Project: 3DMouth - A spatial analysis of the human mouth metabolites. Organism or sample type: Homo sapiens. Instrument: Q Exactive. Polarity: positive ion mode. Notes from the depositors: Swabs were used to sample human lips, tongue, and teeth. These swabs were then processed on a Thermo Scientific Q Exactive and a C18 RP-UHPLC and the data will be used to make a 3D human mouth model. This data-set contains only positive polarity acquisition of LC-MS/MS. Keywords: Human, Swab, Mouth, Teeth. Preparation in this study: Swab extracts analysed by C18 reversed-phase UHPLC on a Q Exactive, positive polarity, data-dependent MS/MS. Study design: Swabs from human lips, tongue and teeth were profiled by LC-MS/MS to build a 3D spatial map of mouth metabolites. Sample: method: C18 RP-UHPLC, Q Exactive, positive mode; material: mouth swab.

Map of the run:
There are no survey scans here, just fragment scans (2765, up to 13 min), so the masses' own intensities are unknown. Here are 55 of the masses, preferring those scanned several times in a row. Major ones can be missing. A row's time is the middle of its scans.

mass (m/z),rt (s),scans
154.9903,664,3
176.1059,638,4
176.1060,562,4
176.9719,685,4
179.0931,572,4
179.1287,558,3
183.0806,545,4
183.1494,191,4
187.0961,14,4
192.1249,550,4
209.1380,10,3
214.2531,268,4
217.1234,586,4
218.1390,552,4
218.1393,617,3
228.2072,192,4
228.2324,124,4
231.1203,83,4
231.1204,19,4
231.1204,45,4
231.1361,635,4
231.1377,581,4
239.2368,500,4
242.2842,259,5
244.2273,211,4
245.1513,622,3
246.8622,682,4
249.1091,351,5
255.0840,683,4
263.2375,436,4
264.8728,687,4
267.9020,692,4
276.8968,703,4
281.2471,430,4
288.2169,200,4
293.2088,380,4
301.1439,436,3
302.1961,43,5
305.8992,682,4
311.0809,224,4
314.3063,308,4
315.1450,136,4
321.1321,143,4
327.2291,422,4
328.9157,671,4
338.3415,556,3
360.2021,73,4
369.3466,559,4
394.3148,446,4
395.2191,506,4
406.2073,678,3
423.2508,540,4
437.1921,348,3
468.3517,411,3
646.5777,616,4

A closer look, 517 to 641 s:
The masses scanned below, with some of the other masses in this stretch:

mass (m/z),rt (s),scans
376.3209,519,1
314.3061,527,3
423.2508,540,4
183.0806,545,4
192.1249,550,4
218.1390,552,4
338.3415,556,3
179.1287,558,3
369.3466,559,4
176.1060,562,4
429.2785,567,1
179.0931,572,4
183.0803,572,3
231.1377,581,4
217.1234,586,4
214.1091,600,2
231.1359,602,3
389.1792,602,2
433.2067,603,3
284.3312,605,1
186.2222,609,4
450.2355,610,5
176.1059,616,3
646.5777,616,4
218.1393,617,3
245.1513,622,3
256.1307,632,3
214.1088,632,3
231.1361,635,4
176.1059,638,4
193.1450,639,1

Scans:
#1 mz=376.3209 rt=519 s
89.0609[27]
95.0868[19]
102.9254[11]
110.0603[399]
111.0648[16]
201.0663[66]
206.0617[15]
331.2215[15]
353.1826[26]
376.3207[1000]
Ion C24H42NO2+, likely [M+H]+ of C24H41NO2; structure open.
Annotated peaks:
- 376.3207 precursor
- 110.0603 C6H8NO+
- 95.0868 C7H11+
Possible structures for C24H41NO2 [M+H]+ (probability):
- N-(4-Hydroxyphenyl)stearamide, CCCCCCCCCCCCCCCCCC(=O)Nc1ccc(O)cc1, p=22%
- (4-aminophenyl) octadecanoate, CCCCCCCCCCCCCCCCCC(=O)Oc1ccc(N)cc1, p=11%
- N-(2-hydroxyphenyl)octadecanamide, CCCCCCCCCCCCCCCCCC(=O)Nc1ccccc1O, p=5%
- not listed, p=62%

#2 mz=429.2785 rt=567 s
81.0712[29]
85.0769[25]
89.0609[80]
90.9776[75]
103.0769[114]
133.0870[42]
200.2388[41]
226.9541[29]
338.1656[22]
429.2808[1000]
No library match. No formula scored well. Low-mass fragments fit 103.0769 C5H11O2+, 89.0609 C4H9O2+, 85.0769 C4H9N2+, 81.0712 C6H9+. Commonly read as 89.0609 (polyethylene glycol unit), though other structures fit.

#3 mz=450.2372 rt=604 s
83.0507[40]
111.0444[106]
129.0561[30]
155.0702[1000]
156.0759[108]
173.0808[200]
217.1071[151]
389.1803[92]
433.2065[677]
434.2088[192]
Likely 1,4,7,14,17,20-hexaoxacyclohexacosane-8,13,21,26-tetrone, O=C1CCCCC(=O)OCCOCCOC(=O)CCCCC(=O)OCCOCCO1 (C20H32O10, [M+NH4]+). Class: Carboxylic acids and derivatives.
Annotated peaks:
- 433.2065 C20H33O10+ loss of NH3
- 389.1803 C18H29O9+ loss of C2H7NO
- 217.1071 C10H17O5+
- 173.0808 C8H13O4+
- 155.0702 C8H11O3+
- 111.0444 C6H7O2+
- 83.0507 C5H7O+
Possible structures for C20H32O10 [M+NH4]+ (probability):
- 1,4,7,14,17,20-hexaoxacyclohexacosane-8,13,21,26-tetrone, O=C1CCCCC(=O)OCCOCCOC(=O)CCCCC(=O)OCCOCCO1, p=74%
- not listed, p=26%

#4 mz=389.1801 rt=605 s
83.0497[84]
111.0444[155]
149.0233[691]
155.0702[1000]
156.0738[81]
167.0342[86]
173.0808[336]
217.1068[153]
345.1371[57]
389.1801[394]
Tentatively 1,4,7,14,17-pentaoxacyclotricosane-8,13,18,23-tetrone, O=C1CCCCC(=O)OCCOC(=O)CCCCC(=O)OCCOCCO1 (C18H28O9, [M+H]+).
Annotated peaks:
- 389.1801 precursor
- 217.1068 C10H17O5+
- 173.0808 C8H13O4+
- 167.0342 C8H7O4+
- 155.0702 C8H11O3+
- 149.0233 C8H5O3+
- 111.0444 C6H7O2+
- 83.0497 C5H7O+
Possible structures for C18H28O9 [M+H]+ (probability):
- 1,4,7,14,17-pentaoxacyclotricosane-8,13,18,23-tetrone, O=C1CCCCC(=O)OCCOC(=O)CCCCC(=O)OCCOCCO1, p=65%
- not listed, p=35%

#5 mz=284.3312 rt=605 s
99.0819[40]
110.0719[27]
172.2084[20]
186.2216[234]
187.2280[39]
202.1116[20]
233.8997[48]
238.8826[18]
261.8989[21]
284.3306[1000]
Tentative composition C19H42N+. A better scan would help confirm this.
Annotated peaks:
- 284.3306 precursor
- 186.2216 C12H28N+ loss of C7H14

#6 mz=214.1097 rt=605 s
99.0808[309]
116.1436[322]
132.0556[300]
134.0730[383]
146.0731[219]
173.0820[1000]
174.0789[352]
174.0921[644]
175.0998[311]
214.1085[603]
The ion is C11H12N5+. A better scan would help confirm this.
Annotated peaks:
- 214.1085 precursor
- 175.0998 C9H11N4+ loss of C2HN
- 174.0789 C8H8N5+ loss of C3H4
- 173.0820 C9H9N4+ loss of C2H3N
- 146.0731 C8H8N3+ loss of C3H4N2
- 134.0730 C7H8N3+ loss of C4H4N2
- 132.0556 C7H6N3+ loss of C4H6N2

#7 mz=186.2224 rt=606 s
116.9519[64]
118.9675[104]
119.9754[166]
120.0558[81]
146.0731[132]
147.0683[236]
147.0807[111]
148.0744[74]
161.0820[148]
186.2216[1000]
Tentative composition C12H28N+. Possibly formed in the source.

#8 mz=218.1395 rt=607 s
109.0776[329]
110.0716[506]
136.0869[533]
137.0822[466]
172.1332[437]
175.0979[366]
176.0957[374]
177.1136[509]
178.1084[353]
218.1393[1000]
Tentative composition C10H20NO4+.
Annotated peaks:
- 218.1393 precursor
- 178.1084 C7H16NO4+ loss of C3H4
- 177.1136 C8H17O4+ loss of C2H3N
- 175.0979 C8H15O4+ loss of C2H5N
- 172.1332 C9H18NO2+ loss of CH2O2
- 137.0822 C5H13O4+ loss of C5H7N

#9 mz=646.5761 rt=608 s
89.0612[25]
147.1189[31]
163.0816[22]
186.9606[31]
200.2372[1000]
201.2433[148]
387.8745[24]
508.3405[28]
Tentative composition C41H76NO4+. A better scan would help confirm this.
Annotated peaks:
- 200.2372 C13H30N+

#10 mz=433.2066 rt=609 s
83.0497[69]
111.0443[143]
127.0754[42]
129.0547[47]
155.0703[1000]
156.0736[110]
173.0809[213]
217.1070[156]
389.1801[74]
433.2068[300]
Tentatively 1,4,7,14,17,20-hexaoxacyclohexacosane-8,13,21,26-tetrone, O=C1CCCCC(=O)OCCOCCOC(=O)CCCCC(=O)OCCOCCO1 (C20H32O10, [M+H]+). Class: Carboxylic acids and derivatives.
Annotated peaks:
- 433.2068 precursor
- 389.1801 C18H29O9+ loss of C2H4O
- 217.1070 C10H17O5+
- 173.0809 C8H13O4+
- 155.0703 C8H11O3+
- 129.0547 C6H9O3+
- 127.0754 C7H11O2+
- 111.0443 C6H7O2+
- 83.0497 C5H7O+
Possible structures for C20H32O10 [M+H]+ (probability):
- 1,4,7,14,17,20-hexaoxacyclohexacosane-8,13,21,26-tetrone, O=C1CCCCC(=O)OCCOCCOC(=O)CCCCC(=O)OCCOCCO1, p=67%
- not listed, p=33%

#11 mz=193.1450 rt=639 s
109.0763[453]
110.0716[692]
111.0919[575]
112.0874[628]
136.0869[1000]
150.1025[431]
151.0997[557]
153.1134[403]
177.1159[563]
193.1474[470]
Tentative composition C10H17N4+.
Annotated peaks:
- 193.1474 precursor
- 153.1134 C7H13N4+ loss of C3H4
- 151.0997 C7H11N4+ loss of C3H6
- 150.1025 C8H12N3+ loss of C2H5N
- 136.0869 C7H10N3+ loss of C3H7N
- 112.0874 C5H10N3+ loss of C5H7N
- 111.0919 C6H11N2+ loss of C4H6N2
- 110.0716 C5H8N3+ loss of C5H9N
- 109.0763 C6H9N2+ loss of C4H8N2

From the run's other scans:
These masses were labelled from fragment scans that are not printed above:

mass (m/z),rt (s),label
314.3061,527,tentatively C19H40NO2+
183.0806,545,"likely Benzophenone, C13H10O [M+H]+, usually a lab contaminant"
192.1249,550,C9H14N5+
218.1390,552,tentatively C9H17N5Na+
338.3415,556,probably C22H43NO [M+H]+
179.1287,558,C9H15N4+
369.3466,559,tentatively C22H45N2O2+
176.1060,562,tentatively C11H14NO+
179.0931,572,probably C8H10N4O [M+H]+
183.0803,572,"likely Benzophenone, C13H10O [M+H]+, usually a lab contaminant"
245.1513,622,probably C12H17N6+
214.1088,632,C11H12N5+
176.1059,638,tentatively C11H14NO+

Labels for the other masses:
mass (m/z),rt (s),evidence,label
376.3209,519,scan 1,probably C24H41NO2 [M+H]+
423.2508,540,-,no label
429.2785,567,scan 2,no label
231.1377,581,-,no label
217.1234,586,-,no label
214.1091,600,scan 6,probably C11H12N5+
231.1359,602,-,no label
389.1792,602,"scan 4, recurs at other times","tentatively 1,4,7,14,17-pentaoxacyclotricosane-8,13,18,23-tetrone, C18H28O9 [M+H]+, usually a lab contaminant (perhaps background, or a peak's tail)"
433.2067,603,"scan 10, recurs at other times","tentatively 1,4,7,14,17,20-hexaoxacyclohexacosane-8,13,21,26-tetrone, C20H32O10 [M+H]+, usually a lab contaminant (perhaps background, or a peak's tail)"
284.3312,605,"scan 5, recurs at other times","tentatively C19H42N+ (perhaps background, or a peak's tail)"
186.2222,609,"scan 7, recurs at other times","tentatively C12H28N+ (perhaps background, or a peak's tail)"
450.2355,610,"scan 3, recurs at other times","likely 1,4,7,14,17,20-hexaoxacyclohexacosane-8,13,21,26-tetrone, C20H32O10 [M+NH4]+, usually a lab contaminant (perhaps background, or a peak's tail)"
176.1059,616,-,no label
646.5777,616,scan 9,tentatively C41H76NO4+
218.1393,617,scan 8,tentatively C10H20NO4+
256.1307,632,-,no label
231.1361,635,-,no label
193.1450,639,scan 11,tentatively C10H17N4+